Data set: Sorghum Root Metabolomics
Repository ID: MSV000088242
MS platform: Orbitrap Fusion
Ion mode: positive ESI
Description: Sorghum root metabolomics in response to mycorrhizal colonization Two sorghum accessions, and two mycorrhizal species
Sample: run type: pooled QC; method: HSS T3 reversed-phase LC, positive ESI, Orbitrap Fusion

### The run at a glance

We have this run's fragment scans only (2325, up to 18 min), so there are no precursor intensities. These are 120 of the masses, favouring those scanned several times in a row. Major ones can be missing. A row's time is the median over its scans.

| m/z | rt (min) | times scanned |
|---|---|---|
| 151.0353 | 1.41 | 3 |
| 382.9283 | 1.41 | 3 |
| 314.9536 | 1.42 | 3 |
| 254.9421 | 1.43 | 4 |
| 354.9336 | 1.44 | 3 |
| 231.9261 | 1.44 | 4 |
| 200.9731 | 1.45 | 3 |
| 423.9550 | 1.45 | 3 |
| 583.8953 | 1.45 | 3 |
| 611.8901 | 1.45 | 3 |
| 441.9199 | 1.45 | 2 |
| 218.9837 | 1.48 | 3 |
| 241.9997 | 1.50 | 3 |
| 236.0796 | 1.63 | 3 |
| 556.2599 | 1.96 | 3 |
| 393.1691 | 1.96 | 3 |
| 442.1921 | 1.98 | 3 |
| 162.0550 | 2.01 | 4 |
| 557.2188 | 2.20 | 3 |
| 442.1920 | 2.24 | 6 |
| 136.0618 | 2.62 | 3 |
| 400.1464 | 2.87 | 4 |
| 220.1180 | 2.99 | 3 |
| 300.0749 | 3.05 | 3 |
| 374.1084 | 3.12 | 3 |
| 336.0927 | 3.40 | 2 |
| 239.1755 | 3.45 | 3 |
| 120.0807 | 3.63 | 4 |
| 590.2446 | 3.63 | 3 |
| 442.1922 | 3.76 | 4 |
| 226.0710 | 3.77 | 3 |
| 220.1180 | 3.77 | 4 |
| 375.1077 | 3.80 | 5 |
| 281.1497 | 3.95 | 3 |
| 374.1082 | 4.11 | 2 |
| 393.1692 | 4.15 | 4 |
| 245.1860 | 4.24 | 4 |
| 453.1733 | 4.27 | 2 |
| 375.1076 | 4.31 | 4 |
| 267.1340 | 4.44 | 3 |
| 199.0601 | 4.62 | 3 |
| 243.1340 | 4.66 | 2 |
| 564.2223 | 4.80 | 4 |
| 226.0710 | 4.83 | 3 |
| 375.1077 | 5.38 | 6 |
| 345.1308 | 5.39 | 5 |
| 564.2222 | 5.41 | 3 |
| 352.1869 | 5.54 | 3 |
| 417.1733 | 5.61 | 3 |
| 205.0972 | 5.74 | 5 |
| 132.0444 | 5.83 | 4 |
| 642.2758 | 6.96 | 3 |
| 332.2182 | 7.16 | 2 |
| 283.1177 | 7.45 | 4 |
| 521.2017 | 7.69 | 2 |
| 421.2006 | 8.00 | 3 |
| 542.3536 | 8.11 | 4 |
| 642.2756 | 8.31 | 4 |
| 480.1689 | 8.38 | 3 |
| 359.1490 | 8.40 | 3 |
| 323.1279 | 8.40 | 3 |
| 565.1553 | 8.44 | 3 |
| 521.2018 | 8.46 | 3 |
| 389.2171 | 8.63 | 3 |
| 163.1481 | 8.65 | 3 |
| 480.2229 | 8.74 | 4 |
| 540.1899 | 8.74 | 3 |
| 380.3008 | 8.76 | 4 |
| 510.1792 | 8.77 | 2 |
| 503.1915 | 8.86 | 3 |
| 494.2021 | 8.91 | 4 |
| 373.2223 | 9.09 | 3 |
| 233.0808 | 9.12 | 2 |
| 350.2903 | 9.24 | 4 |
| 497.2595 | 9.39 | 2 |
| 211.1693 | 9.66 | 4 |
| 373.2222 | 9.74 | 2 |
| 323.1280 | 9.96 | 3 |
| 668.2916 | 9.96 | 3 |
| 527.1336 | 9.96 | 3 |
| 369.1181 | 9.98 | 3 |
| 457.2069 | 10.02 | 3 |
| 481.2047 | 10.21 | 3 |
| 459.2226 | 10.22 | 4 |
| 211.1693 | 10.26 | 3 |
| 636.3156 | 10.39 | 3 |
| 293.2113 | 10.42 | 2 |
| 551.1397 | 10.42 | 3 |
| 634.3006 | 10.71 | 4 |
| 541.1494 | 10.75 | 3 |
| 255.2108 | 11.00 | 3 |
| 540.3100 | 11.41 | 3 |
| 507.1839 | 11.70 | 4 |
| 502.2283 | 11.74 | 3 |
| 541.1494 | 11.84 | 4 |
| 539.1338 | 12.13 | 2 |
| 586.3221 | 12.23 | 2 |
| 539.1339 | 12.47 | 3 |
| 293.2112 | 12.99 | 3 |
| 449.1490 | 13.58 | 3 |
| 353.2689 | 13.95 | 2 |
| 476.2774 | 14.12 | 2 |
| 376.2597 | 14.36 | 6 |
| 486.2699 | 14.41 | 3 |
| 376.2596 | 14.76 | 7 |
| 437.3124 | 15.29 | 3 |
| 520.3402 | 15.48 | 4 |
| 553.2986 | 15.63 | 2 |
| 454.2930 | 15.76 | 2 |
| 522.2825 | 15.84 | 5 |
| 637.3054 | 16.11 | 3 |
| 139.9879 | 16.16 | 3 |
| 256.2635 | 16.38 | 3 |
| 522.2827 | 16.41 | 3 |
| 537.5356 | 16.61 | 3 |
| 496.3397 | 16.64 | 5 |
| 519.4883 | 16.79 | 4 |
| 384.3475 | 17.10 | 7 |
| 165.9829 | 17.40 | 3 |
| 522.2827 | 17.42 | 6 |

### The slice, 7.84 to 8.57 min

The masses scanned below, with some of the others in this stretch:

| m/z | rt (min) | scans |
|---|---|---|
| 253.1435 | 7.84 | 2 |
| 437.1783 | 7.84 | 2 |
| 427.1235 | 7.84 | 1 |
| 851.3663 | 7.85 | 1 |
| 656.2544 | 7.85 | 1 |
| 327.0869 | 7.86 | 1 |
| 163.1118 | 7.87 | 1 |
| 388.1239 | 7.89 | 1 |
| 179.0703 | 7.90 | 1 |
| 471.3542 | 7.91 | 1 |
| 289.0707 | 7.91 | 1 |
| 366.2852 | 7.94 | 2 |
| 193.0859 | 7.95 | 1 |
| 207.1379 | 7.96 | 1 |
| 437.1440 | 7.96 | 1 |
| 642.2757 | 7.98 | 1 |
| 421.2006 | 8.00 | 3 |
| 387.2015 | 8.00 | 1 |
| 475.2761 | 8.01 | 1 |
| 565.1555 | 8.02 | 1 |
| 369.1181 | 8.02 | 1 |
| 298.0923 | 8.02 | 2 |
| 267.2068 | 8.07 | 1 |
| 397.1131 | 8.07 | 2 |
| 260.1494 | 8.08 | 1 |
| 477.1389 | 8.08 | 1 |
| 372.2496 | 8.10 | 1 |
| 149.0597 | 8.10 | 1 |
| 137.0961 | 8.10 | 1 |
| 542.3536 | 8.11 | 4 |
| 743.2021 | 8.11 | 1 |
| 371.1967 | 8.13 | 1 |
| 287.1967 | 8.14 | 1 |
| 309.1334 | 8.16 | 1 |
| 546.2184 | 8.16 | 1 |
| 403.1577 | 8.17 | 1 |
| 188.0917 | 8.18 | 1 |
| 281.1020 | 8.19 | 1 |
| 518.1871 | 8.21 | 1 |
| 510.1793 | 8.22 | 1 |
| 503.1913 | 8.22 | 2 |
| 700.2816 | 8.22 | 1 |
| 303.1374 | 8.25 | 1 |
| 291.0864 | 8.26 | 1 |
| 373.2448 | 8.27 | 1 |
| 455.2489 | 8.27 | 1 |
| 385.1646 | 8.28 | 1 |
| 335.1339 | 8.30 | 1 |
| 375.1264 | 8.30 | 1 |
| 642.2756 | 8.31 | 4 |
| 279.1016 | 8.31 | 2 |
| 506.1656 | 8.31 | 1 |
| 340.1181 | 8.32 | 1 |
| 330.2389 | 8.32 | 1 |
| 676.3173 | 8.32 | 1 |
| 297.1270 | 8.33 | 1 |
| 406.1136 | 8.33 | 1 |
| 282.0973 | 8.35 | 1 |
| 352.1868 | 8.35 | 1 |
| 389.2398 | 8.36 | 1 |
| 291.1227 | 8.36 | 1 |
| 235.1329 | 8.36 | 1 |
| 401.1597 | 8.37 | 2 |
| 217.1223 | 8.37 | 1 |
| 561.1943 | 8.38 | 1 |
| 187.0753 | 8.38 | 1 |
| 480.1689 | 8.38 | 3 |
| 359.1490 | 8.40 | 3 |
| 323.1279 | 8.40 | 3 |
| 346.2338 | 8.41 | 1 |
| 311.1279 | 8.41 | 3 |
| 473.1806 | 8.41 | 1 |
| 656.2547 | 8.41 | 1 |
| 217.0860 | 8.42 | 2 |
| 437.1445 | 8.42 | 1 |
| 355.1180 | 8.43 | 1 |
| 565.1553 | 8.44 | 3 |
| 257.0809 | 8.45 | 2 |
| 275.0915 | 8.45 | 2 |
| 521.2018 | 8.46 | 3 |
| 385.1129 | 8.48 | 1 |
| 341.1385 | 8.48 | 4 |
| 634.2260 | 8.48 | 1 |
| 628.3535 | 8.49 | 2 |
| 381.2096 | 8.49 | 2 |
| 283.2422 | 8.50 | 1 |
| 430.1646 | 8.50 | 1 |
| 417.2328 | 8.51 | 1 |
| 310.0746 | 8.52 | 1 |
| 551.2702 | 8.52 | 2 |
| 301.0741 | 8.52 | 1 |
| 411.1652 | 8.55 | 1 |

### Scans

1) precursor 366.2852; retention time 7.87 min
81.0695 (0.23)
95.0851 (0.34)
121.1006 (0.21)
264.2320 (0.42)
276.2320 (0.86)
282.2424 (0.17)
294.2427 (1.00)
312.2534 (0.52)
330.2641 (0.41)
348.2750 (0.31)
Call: Likely formula C18H39NO6 ([M+H]+, ion C18H40NO6+). Estimated probability 0.92.
Peak formulas, by exact mass: 81.0695 C6H9+ | 95.0851 C7H11+ | 121.1006 C9H13+ | 264.2320 C17H30NO+ | 276.2320 C18H30NO+ | 282.2424 C17H32NO2+ | 294.2427 C18H32NO2+

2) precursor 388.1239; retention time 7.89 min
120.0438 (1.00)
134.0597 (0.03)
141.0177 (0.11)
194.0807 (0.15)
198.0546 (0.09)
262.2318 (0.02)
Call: Composition C16H22NO10+; not identified further. Estimated probability 0.98.
Peak formulas, by exact mass: 120.0438 C7H6NO+ | 141.0177 C6H5O4+ | 194.0807 C10H12NO3+ | 198.0546 C12H8NO2+

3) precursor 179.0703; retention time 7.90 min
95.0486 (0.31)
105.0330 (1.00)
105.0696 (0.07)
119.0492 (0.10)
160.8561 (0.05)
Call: Composition C10H11O3+; not identified further. Estimated probability 1.00.
Peak formulas, by exact mass: 95.0486 C6H7O+ | 105.0330 C7H5O+ | 105.0696 C8H9+ | 119.0492 C8H7O+

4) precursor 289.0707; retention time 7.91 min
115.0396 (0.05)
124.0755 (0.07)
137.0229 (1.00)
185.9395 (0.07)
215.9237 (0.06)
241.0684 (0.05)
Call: Likely formula C15H12O6 ([M+H]+, ion C15H13O6+). Estimated probability 0.96.
Peak formulas, by exact mass: 137.0229 C7H5O3+

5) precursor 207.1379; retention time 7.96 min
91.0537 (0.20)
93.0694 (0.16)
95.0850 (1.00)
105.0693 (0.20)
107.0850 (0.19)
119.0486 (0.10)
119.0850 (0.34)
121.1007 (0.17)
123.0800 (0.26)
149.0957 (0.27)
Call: Composition C13H19O2+; not identified further. Estimated probability 1.00.
Structure candidates for C13H18O2 [M+H]+, most likely first: 8% 4-Oxo-b-ionone, CC(=O)C=CC1=C(C)C(=O)CCC1(C)C | 5% 3,5,5-trimethyl-4-[(E)-3-oxobut-1-enyl]cyclohex-2-en-1-one, CC(=O)C=CC1C(C)=CC(=O)CC1(C)C | 87% none of these
Peak formulas, by exact mass: 91.0537 C7H7+ | 93.0694 C7H9+ | 95.0850 C7H11+ | 105.0693 C8H9+ | 107.0850 C8H11+ | 119.0486 C8H7O+ | 119.0850 C9H11+ | 121.1007 C9H13+ | 123.0800 C8H11O+ | 149.0957 C10H13O+

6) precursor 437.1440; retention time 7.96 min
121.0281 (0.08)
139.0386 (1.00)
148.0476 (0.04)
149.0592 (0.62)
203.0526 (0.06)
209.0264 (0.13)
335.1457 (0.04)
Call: Composition C21H25O10+; not identified further. Estimated probability 0.99. Class: Flavonoids.
Structure candidates for C21H24O10 [M+H]+, most likely first: 7% epiafzelechin 3-o-beta-d-allopyranoside, OCC1OC(OC2Cc3c(O)cc(O)cc3OC2c2ccc(O)cc2)C(O)C(O)C1O | 4% OCC1OC(Oc2cc(O)c3c(c2)OC(c2ccc(O)cc2)C(O)C3)C(O)C(O)C1O | 89% none of these
Peak formulas, by exact mass: 121.0281 C7H5O2+ | 139.0386 C7H7O3+ | 149.0592 C9H9O2+

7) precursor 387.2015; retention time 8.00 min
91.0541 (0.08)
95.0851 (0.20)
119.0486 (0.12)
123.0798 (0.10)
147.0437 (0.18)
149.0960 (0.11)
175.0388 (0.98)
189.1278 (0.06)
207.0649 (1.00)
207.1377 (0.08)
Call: Level 4: C19H31O8+.
Peak formulas, by exact mass: 91.0541 C7H7+ | 95.0851 C7H11+ | 119.0486 C8H7O+ | 123.0798 C8H11O+ | 147.0437 C9H7O2+ | 149.0960 C10H13O+ | 175.0388 C10H7O3+ | 207.0649 C11H11O4+ | 207.1377 C13H19O2+

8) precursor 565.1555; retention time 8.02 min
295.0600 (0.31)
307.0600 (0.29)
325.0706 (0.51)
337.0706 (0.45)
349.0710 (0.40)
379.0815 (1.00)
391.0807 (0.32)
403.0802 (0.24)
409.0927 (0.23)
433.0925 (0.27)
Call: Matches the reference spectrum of Isoschaftoside. Formula C26H28O14, ion [M+H]+, structure O=c1cc(-c2ccc(O)cc2)oc2c(C3OC(CO)C(O)C(O)C3O)c(O)c(C3OCC(O)C(O)C3O)c(O)c12. Compound class: Flavonoids.
Peak formulas, by exact mass: 295.0600 C17H11O5+ | 307.0600 C18H11O5+ | 325.0706 C18H13O6+ | 337.0706 C19H13O6+ | 403.0802 C23H15O7+

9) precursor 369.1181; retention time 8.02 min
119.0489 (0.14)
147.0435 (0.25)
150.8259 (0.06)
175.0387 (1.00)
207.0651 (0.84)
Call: Composition C17H21O9+; not identified further. Estimated probability 1.00. Class: Cinnamic acids and derivatives.
Structure candidates for C17H22O10 [M+H-H2O]+, most likely first: 14% Sinapoylhexoside, COc1cc(C=CC(=O)OC2OC(CO)C(O)C(O)C2O)cc(OC)c1O | 86% none of these
Peak formulas, by exact mass: 119.0489 C8H7O+ | 147.0435 C9H7O2+ | 175.0387 C10H7O3+ | 207.0651 C11H11O4+

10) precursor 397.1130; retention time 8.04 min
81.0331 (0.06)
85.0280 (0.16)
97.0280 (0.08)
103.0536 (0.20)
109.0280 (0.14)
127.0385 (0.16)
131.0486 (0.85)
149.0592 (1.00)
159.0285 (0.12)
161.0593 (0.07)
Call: Likely formula C18H20O10 ([M+H]+, ion C18H21O10+). Estimated probability 0.75.
Structure candidates for C18H20O10 [M+H]+, most likely first: 17% O=C(O)CC(=O)OCC1OC(OC(=O)C=Cc2ccccc2)C(O)C(O)C1O (in silico) | 83% none of these
Peak formulas, by exact mass: 81.0331 C5H5O+ | 85.0280 C4H5O2+ | 97.0280 C5H5O2+ | 103.0536 C8H7+ | 109.0280 C6H5O2+ | 127.0385 C6H7O3+ | 131.0486 C9H7O+ | 149.0592 C9H9O2+ | 159.0285 C6H7O5+ | 161.0593 C10H9O2+

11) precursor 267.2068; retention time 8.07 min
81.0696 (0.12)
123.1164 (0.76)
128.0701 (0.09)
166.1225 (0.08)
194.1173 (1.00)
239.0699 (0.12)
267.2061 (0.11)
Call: Composition C15H27N2O2+; not identified further. Estimated probability 0.99.
Peak formulas, by exact mass: 81.0696 C6H9+ | 123.1164 C9H15+ | 128.0701 C6H10NO2+ | 166.1225 C10H16NO+ | 194.1173 C11H16NO2+ | 267.2061 precursor

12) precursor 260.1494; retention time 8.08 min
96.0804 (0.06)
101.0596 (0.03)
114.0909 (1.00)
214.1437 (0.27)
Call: Likely formula C12H21NO5 ([M+H]+, ion C12H22NO5+). Estimated probability 0.98.
Structure candidates for C12H21NO5 [M+H]+, most likely first: 46% 6-(5-carboxypentylamino)-6-oxohexanoic acid, O=C(O)CCCCCNC(=O)CCCCC(=O)O | 7% 6-(6-aminohexanoyloxy)-6-oxohexanoic acid, NCCCCCC(=O)OC(=O)CCCCC(=O)O | 47% none of these
Peak formulas, by exact mass: 96.0804 C6H10N+ | 114.0909 C6H12NO+ | 214.1437 C11H20NO3+

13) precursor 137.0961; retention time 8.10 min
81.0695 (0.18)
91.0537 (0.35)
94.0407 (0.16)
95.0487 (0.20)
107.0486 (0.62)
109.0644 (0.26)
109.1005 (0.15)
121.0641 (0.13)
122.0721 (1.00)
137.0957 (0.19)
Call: Composition C9H13O+; not identified further. Estimated probability 1.00.
Peak formulas, by exact mass: 81.0695 C6H9+ | 91.0537 C7H7+ | 94.0407 C6H6O+• | 95.0487 C6H7O+ | 107.0486 C7H7O+ | 109.0644 C7H9O+ | 109.1005 C8H13+ | 121.0641 C8H9O+ | 122.0721 C8H10O+• | 137.0957 precursor

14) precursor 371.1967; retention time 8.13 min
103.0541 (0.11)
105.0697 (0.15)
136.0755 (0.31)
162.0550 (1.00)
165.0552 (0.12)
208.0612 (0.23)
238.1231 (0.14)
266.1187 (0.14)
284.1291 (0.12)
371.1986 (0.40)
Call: Composition C21H27N2O4+; not identified further. Estimated probability 0.99.
Peak formulas, by exact mass: 103.0541 C8H7+ | 105.0697 C8H9+ | 136.0755 C8H10NO+ | 162.0550 C9H8NO2+ | 284.1291 C20H16N2+• | 371.1986 precursor

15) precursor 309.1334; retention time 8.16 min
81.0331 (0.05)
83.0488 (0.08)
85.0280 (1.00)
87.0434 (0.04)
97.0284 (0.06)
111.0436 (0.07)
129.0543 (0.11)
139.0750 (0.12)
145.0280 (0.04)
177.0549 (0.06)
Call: Composition C16H21O6+; not identified further. Estimated probability 0.97.
Peak formulas, by exact mass: 81.0331 C5H5O+ | 83.0488 C5H7O+ | 85.0280 C4H5O2+ | 97.0284 C5H5O2+ | 111.0436 C6H7O2+ | 129.0543 C6H9O3+ | 139.0750 C8H11O2+ | 145.0280 C9H5O2+ | 177.0549 C10H9O3+

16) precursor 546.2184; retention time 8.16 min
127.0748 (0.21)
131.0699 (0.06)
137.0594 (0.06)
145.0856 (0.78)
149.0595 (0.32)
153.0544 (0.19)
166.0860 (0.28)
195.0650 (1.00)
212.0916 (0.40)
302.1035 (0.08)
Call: Ion formula probably C24H36NO13+. Estimated probability 0.82.
Peak formulas, by exact mass: 127.0748 C7H11O2+ | 131.0699 C6H11O3+ | 137.0594 C8H9O2+ | 145.0856 C7H13O3+ | 149.0595 C9H9O2+ | 153.0544 C8H9O3+ | 166.0860 C9H12NO2+ | 195.0650 C10H11O4+ | 212.0916 C10H14NO4+

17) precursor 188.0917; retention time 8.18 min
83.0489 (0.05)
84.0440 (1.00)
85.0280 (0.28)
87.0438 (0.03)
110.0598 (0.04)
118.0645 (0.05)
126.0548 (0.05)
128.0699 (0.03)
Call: Composition C8H14NO4+; not identified further. Estimated probability 1.00.
Peak formulas, by exact mass: 83.0489 C5H7O+ | 84.0440 C4H6NO+ | 85.0280 C4H5O2+ | 110.0598 C6H8NO+ | 126.0548 C6H8NO2+

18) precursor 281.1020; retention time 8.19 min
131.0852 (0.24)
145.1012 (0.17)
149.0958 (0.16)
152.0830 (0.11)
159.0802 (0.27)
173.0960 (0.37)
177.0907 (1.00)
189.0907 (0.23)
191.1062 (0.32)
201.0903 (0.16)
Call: Likely formula C14H16O6 ([M+H]+, ion C14H17O6+). Estimated probability 0.86.
Peak formulas, by exact mass: 131.0852 C10H11+ | 145.1012 C11H13+ | 149.0958 C10H13O+ | 152.0830 C9H12O2+• | 159.0802 C11H11O+ | 173.0960 C12H13O+ | 177.0907 C11H13O2+ | 189.0907 C12H13O2+ | 191.1062 C12H15O2+ | 201.0903 C13H13O2+

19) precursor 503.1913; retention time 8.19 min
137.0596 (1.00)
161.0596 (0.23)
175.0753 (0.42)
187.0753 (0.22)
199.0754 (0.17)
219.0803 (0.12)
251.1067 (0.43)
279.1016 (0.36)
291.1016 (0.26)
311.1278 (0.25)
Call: Composition C26H31O10+; not identified further. Estimated probability 1.00.
Peak formulas, by exact mass: 137.0596 C8H9O2+ | 161.0596 C10H9O2+ | 175.0753 C11H11O2+ | 187.0753 C12H11O2+ | 199.0754 C13H11O2+ | 219.0803 C16H11O+ | 251.1067 C17H15O2+ | 279.1016 C18H15O3+ | 291.1016 C19H15O3+ | 311.1278 C19H19O4+

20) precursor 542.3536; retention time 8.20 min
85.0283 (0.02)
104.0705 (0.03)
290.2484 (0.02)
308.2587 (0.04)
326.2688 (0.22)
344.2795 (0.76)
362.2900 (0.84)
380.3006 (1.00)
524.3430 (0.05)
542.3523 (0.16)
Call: Likely formula C25H51NO11 ([M+H]+, ion C25H52NO11+). Estimated probability 0.93.
Peak formulas, by exact mass: 344.2795 C19H38NO4+ | 362.2900 C19H40NO5+ | 380.3006 C19H42NO6+ | 542.3523 precursor

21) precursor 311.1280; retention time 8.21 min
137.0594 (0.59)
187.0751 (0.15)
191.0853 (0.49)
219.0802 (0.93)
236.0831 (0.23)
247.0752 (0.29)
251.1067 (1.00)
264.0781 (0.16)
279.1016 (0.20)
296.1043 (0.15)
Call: Composition C19H19O4+; not identified further. Estimated probability 1.00.
Peak formulas, by exact mass: 137.0594 C8H9O2+ | 187.0751 C12H11O2+ | 191.0853 C15H11+ | 219.0802 C16H11O+ | 236.0831 C16H12O2+• | 247.0752 C17H11O2+ | 251.1067 C17H15O2+ | 264.0781 C17H12O3+• | 279.1016 C18H15O3+ | 296.1043 C18H16O4+•

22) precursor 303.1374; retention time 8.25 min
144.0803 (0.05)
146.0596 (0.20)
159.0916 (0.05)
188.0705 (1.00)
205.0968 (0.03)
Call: Tentative formulas, best first: C13H23N2O4S+ 0.82. If right, neutral C13H22N2O4S, [M+H]+. Assuming C13H23N2O4S+: assigned product ions: 188.0705 C11H10NO2+, 159.0916 C10H11N2+, 146.0596 C9H8NO+, 144.0803 C10H10N+.

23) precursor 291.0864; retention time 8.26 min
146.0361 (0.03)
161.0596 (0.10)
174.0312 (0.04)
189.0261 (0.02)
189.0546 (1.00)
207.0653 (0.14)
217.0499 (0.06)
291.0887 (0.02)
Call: Composition C15H15O6+; not identified further. Estimated probability 1.00.
Peak formulas, by exact mass: 161.0596 C10H9O2+ | 189.0546 C11H9O3+ | 207.0653 C11H11O4+ | 291.0887 precursor

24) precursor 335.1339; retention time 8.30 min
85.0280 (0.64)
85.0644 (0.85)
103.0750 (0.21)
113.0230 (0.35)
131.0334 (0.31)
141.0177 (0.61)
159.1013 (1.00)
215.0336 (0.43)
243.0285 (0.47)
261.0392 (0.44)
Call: Composition C14H23O9+; not identified further. Estimated probability 0.98.
Peak formulas, by exact mass: 85.0280 C4H5O2+ | 85.0644 C5H9O+ | 103.0750 C5H11O2+ | 113.0230 C5H5O3+ | 131.0334 C5H7O4+ | 141.0177 C6H5O4+ | 159.1013 C8H15O3+

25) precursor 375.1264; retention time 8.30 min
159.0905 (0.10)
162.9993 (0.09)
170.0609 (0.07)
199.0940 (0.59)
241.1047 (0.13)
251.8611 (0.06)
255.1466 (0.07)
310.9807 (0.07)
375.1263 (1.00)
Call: Likely formula C14H24O10 ([M+Na]+, ion C14H24NaO10+). Estimated probability 0.94.
Peak formulas, by exact mass: 199.0940 C8H16NaO4+ | 241.1047 C10H18NaO5+ | 375.1263 precursor

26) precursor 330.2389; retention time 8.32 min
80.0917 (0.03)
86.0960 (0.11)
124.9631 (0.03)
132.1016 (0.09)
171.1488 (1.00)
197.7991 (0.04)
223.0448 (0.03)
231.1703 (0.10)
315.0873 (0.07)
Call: Likely formula C16H31N3O4 ([M+H]+, ion C16H32N3O4+). Estimated probability 0.94.
Structure candidates for C16H31N3O4 [M+H]+, most likely first: 25% Val-Val-Ile, CCC(C)C(NC(=O)C(NC(=O)C(N)C(C)C)C(C)C)C(=O)O | 16% Val-Val-Leu, CC(C)CC(NC(=O)C(NC(=O)C(N)C(C)C)C(C)C)C(=O)O | 59% none of these
Peak formulas, by exact mass: 86.0960 C5H12N+ | 132.1016 C6H14NO2+ | 171.1488 C9H19N2O+ | 231.1703 C11H23N2O3+

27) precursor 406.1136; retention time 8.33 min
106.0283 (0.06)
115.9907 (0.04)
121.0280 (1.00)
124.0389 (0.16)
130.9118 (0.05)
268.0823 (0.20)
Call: Likely formula C19H19NO9 ([M+H]+, ion C19H20NO9+). Estimated probability 0.98.
Structure candidates for C19H19NO9 [M+H]+, most likely first: 16% O=C(OCC1OC(OC(=O)c2ccc(O)cc2)C(O)C(O)C1O)c1cccnc1 (in silico) | 3% O=C(OCC1OC(OC(=O)c2cccnc2)C(O)C(O)C1O)c1ccc(O)cc1 (in silico) | 81% none of these
Peak formulas, by exact mass: 106.0283 C6H4NO+ | 121.0280 C7H5O2+ | 124.0389 C6H6NO2+

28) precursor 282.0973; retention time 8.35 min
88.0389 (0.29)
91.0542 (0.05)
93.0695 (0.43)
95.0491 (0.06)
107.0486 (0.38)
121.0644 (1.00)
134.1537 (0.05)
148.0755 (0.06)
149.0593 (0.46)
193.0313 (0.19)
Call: Likely formula C13H15NO6 ([M+H]+, ion C13H16NO6+). Estimated probability 0.98. Class: Carboxylic acids and derivatives.
Peak formulas, by exact mass: 88.0389 C3H6NO2+ | 91.0542 C7H7+ | 93.0695 C7H9+ | 95.0491 C6H7O+ | 107.0486 C7H7O+ | 121.0644 C8H9O+ | 148.0755 C9H10NO+ | 149.0593 C9H9O2+

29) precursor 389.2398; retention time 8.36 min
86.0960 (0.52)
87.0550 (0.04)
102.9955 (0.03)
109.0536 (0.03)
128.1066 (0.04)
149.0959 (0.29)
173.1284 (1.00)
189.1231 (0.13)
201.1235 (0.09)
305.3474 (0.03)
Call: Likely formula C17H32N4O6 ([M+H]+, ion C17H33N4O6+). Estimated probability 0.96. Class: Polypeptides.
Structure candidates for C17H32N4O6 [M+H]+, most likely first: 12% CC(C)CC(NC(=O)C(N)CO)C(=O)NC(CC(C)C)C(=O)NCC(=O)O (in silico) | 3% CCC(C)C(NC(=O)C(N)CO)C(=O)NC(CC(C)C)C(=O)NCC(=O)O (in silico) | 85% none of these
Peak formulas, by exact mass: 86.0960 C5H12N+ | 128.1066 C7H14NO+ | 149.0959 C10H13O+ | 173.1284 C8H17N2O2+ | 189.1231 C8H17N2O3+ | 201.1235 C9H17N2O3+

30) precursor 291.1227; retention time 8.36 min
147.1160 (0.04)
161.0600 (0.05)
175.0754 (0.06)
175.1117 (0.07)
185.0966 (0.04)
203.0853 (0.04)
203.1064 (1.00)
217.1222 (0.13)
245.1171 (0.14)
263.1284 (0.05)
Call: Likely formula C16H18O5 ([M+H]+, ion C16H19O5+). Estimated probability 0.75.
Structure candidates for C16H18O5 [M+H]+, most likely first: 17% Oidiolactone L, CC12CCCC3(C)c4cc(=O)occ4C(O)C(OC1=O)C23 | 6% CC=CC12C(=O)OC3(C)OC4(C)OC(=O)C(=CC1C)C4C32 | 77% none of these
Peak formulas, by exact mass: 147.1160 C11H15+ | 161.0600 C10H9O2+ | 175.0754 C11H11O2+ | 175.1117 C12H15O+ | 203.1064 C13H15O2+ | 217.1222 C14H17O2+ | 245.1171 C15H17O3+

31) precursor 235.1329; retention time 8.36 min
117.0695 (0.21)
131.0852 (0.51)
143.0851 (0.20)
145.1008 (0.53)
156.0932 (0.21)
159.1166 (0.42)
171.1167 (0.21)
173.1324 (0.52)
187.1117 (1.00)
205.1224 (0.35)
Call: Likely formula C14H18O3 ([M+H]+, ion C14H19O3+). Estimated probability 0.76.
Structure candidates for C14H18O3 [M+H]+, most likely first: 7% Pterosin G, Cc1cc2c(c(C)c1CCO)C(=O)C(CO)C2 | 4% CC1=CC2CC(C)(C)C(O)C2C2=C1COC2=O | 89% none of these
Peak formulas, by exact mass: 117.0695 C9H9+ | 131.0852 C10H11+ | 143.0851 C11H11+ | 145.1008 C11H13+ | 156.0932 C12H12+• | 159.1166 C12H15+ | 171.1167 C13H15+ | 173.1324 C13H17+ | 187.1117 C13H15O+ | 205.1224 C13H17O2+

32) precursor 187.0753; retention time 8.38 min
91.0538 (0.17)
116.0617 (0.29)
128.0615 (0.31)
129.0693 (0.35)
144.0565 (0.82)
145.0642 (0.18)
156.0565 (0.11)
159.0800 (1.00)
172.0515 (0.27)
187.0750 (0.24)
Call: Composition C12H11O2+; not identified further. Estimated probability 1.00.
Peak formulas, by exact mass: 91.0538 C7H7+ | 116.0617 C9H8+• | 128.0615 C10H8+• | 129.0693 C10H9+ | 144.0565 C10H8O+• | 145.0642 C10H9O+ | 156.0565 C11H8O+• | 159.0800 C11H11O+ | 172.0515 C11H8O2+• | 187.0750 precursor

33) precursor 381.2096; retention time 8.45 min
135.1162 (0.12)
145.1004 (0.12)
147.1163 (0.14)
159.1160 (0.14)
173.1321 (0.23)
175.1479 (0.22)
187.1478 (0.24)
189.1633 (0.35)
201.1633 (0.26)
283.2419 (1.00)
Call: Ion formula probably C21H33O4S+. Estimated probability 0.74. Class: Steroids and steroid derivatives.
Peak formulas, by exact mass: 135.1162 C10H15+ | 145.1004 C11H13+ | 147.1163 C11H15+ | 159.1160 C12H15+ | 173.1321 C13H17+ | 175.1479 C13H19+ | 187.1478 C14H19+ | 189.1633 C14H21+ | 201.1633 C15H21+ | 283.2419 C21H31+

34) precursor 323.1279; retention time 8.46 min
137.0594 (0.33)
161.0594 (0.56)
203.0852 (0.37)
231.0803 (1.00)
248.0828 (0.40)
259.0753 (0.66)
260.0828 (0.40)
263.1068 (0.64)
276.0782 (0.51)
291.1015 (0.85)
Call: Composition C20H19O4+; not identified further. Estimated probability 1.00.
Peak formulas, by exact mass: 137.0594 C8H9O2+ | 161.0594 C10H9O2+ | 203.0852 C16H11+ | 231.0803 C17H11O+ | 248.0828 C17H12O2+• | 259.0753 C18H11O2+ | 260.0828 C18H12O2+• | 263.1068 C18H15O2+ | 276.0782 C18H12O3+• | 291.1015 C19H15O3+

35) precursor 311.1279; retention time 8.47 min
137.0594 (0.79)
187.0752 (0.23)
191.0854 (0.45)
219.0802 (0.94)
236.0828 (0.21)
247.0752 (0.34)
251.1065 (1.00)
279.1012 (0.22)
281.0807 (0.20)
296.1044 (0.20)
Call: Composition C19H19O4+; not identified further. Estimated probability 1.00.
Peak formulas, by exact mass: 137.0594 C8H9O2+ | 187.0752 C12H11O2+ | 191.0854 C15H11+ | 219.0802 C16H11O+ | 236.0828 C16H12O2+• | 247.0752 C17H11O2+ | 251.1065 C17H15O2+ | 279.1012 C18H15O3+ | 281.0807 C17H13O4+

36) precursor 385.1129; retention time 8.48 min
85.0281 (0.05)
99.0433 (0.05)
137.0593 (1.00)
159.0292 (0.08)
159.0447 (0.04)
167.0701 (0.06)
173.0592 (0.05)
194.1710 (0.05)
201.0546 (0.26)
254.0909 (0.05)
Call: Ion formula probably C17H21O10+. Estimated probability 0.51.
Peak formulas, by exact mass: 85.0281 C4H5O2+ | 99.0433 C5H7O2+ | 137.0593 C8H9O2+ | 159.0292 C6H7O5+ | 167.0701 C9H11O3+ | 173.0592 C11H9O2+ | 201.0546 C12H9O3+

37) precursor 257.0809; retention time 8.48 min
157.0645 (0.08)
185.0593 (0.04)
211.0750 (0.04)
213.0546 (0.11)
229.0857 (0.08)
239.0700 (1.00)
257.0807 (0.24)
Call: Composition C15H13O4+; not identified further. Estimated probability 1.00.
Peak formulas, by exact mass: 157.0645 C11H9O+ | 213.0546 C13H9O3+ | 229.0857 C14H13O3+ | 239.0700 C15H11O3+ | 257.0807 precursor

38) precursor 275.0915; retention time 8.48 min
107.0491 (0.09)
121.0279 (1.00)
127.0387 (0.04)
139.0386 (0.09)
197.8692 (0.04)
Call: Likely formula C15H14O5 ([M+H]+, ion C15H15O5+). Estimated probability 0.84.
Structure candidates for C15H14O5 [M+H]+, most likely first: 12% Afzelechin, Oc1ccc(C2Oc3cc(O)cc(O)c3CC2O)cc1 | 88% none of these
Peak formulas, by exact mass: 107.0491 C7H7O+ | 121.0279 C7H5O2+ | 127.0387 C6H7O3+ | 139.0386 C7H7O3+

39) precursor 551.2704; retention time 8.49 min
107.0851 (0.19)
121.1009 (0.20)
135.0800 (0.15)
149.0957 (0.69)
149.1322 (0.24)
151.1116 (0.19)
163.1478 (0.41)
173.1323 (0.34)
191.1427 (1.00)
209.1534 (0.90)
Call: Likely formula C25H42O13 ([M+H]+, ion C25H43O13+). Estimated probability 0.98.
Peak formulas, by exact mass: 107.0851 C8H11+ | 121.1009 C9H13+ | 135.0800 C9H11O+ | 149.0957 C10H13O+ | 149.1322 C11H17+ | 151.1116 C10H15O+ | 163.1478 C12H19+ | 173.1323 C13H17+ | 191.1427 C13H19O+ | 209.1534 C13H21O2+

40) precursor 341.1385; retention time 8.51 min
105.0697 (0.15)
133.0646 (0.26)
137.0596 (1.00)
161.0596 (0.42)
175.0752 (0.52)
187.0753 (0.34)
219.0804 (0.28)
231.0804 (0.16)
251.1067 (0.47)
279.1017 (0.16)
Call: Composition C20H21O5+; not identified further. Estimated probability 1.00.
Structure candidates for C20H22O6 [M+H-H2O]+, most likely first: 9% Dehydrodiconiferyl alcohol, COc1cc(C2Oc3c(OC)cc(C=CCO)cc3C2CO)ccc1O | 3% COc1cc(C2Oc3cc(C=CCO)cc(OC)c3C2CO)ccc1O | 88% none of these
Peak formulas, by exact mass: 105.0697 C8H9+ | 133.0646 C9H9O+ | 137.0596 C8H9O2+ | 161.0596 C10H9O2+ | 175.0752 C11H11O2+ | 187.0753 C12H11O2+ | 219.0804 C16H11O+ | 231.0804 C17H11O+ | 251.1067 C17H15O2+ | 279.1017 C18H15O3+

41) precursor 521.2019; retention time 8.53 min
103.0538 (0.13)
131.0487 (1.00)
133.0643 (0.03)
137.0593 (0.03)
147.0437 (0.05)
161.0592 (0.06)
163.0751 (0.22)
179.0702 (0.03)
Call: Composition C26H33O11+; not identified further. Estimated probability 1.00.
Peak formulas, by exact mass: 103.0538 C8H7+ | 131.0487 C9H7O+ | 147.0437 C9H7O2+ | 161.0592 C10H9O2+ | 163.0751 C10H11O2+

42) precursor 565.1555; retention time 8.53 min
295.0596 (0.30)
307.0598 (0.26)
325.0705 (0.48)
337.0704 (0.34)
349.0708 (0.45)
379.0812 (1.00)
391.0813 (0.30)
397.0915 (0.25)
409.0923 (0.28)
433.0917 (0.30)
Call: [M+H]+, C26H28O14, C1(CO)OC(c2c(O)c(C3OCC(O)C(O)C3O)c(O)c3c(=O)cc(-c4ccc(O)cc4)oc23)C(O)C(O)C1O, Isoschaftoside [level 2]. (Flavonoids).
Peak formulas, by exact mass: 295.0596 C17H11O5+ | 307.0598 C18H11O5+ | 325.0705 C18H13O6+ | 337.0704 C19H13O6+ | 397.0915 C21H17O8+ | 433.0917 C24H17O8+

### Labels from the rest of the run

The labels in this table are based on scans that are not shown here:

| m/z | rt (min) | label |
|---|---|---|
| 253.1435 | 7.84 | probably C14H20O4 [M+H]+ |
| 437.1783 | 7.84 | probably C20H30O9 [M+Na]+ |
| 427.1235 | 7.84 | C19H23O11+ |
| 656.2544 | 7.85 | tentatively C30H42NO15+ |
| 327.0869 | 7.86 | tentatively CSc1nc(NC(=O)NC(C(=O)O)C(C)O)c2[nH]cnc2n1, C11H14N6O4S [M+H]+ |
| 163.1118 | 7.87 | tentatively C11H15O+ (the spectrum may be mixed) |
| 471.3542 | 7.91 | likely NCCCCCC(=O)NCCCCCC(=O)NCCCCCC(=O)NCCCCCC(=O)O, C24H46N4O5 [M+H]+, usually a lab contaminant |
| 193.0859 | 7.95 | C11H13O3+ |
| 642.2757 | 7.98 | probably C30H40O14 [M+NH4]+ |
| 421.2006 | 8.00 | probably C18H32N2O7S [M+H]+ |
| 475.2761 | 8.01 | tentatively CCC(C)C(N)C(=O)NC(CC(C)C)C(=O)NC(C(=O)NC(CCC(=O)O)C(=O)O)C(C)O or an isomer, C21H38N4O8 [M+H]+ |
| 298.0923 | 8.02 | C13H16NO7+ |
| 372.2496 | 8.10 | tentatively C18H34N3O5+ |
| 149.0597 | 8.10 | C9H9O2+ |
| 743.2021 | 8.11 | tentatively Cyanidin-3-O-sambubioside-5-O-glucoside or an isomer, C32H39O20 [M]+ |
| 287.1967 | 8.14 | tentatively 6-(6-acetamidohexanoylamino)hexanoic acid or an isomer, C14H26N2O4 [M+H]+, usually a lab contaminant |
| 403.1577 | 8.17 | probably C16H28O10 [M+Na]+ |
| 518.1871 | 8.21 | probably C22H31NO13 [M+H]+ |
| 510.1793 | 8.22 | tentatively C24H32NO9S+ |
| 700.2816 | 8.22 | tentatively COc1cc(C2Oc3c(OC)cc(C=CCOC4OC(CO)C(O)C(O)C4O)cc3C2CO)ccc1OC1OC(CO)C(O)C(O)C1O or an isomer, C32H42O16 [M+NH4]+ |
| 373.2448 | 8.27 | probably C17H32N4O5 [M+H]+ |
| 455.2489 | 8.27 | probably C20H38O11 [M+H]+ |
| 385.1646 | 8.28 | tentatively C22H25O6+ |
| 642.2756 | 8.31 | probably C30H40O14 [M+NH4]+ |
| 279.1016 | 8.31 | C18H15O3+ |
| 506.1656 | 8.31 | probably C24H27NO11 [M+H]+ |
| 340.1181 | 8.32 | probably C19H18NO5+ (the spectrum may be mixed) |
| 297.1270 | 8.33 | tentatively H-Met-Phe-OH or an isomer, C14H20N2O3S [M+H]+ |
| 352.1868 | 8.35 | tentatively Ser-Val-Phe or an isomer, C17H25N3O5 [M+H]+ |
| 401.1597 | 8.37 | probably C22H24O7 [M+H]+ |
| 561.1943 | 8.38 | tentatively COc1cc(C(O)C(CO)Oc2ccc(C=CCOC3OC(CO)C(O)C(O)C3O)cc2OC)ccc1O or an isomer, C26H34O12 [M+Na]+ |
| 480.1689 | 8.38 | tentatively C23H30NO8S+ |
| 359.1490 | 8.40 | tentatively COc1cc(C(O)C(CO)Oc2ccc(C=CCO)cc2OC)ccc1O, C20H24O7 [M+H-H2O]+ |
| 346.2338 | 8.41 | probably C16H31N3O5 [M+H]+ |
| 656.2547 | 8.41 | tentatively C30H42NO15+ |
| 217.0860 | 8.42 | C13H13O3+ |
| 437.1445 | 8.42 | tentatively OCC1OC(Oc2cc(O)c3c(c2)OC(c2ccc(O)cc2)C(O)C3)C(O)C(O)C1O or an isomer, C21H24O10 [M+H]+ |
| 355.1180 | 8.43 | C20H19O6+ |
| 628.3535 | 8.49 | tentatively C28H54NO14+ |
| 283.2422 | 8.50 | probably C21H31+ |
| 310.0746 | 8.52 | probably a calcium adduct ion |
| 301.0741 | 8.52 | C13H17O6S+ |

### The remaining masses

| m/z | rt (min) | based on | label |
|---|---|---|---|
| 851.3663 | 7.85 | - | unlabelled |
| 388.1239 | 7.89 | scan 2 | C16H22NO10+ |
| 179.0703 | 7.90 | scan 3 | C10H11O3+ |
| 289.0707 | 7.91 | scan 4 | probably C15H12O6 [M+H]+ |
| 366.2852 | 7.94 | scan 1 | probably C18H39NO6 [M+H]+ |
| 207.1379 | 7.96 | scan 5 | C13H19O2+ |
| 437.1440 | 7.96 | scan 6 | C21H25O10+ |
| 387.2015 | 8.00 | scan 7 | C19H31O8+ |
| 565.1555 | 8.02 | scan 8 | putatively Isoschaftoside, C26H28O14 [M+H]+ |
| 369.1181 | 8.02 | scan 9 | C17H21O9+ |
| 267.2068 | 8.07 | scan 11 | C15H27N2O2+ |
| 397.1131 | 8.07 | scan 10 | probably C18H20O10 [M+H]+ |
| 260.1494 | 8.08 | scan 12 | probably C12H21NO5 [M+H]+ |
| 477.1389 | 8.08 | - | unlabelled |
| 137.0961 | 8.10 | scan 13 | C9H13O+ |
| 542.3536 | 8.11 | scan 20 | probably C25H51NO11 [M+H]+ |
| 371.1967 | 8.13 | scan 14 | C21H27N2O4+ |
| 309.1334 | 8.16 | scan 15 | C16H21O6+ |
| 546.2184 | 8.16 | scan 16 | tentatively C24H36NO13+ |
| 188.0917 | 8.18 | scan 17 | C8H14NO4+ |
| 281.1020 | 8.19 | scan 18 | probably C14H16O6 [M+H]+ |
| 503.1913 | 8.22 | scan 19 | C26H31O10+ |
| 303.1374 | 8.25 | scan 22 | unlabelled |
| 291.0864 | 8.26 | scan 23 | C15H15O6+ |
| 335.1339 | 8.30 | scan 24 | C14H23O9+ |
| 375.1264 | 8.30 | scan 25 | probably C14H24O10 [M+Na]+ |
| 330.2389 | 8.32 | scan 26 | probably C16H31N3O4 [M+H]+ |
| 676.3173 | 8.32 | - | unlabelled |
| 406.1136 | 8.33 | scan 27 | probably C19H19NO9 [M+H]+ |
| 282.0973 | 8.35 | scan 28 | probably C13H15NO6 [M+H]+ |
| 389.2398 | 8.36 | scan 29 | probably C17H32N4O6 [M+H]+ |
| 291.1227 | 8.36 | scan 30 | probably C16H18O5 [M+H]+ |
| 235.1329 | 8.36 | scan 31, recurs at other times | probably C14H18O3 [M+H]+ (perhaps background, or a peak's tail) |
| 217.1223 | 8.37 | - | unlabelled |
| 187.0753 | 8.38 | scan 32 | C12H11O2+ |
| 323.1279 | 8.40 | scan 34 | C20H19O4+ |
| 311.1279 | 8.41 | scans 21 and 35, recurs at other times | C19H19O4+ (perhaps background, or a peak's tail) |
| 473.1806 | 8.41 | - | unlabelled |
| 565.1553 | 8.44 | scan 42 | putatively Isoschaftoside, C26H28O14 [M+H]+ |
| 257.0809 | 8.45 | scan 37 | C15H13O4+ |
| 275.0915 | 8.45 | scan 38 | probably C15H14O5 [M+H]+ |
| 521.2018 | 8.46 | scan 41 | C26H33O11+ |
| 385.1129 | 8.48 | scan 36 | tentatively C17H21O10+ |
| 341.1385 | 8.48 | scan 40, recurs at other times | C20H21O5+ (perhaps background, or a peak's tail) |
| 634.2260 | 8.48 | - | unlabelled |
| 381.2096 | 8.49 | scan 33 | tentatively C21H33O4S+ |
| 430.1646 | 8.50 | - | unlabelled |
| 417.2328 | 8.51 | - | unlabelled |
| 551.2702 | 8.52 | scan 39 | probably C25H42O13 [M+H]+ |
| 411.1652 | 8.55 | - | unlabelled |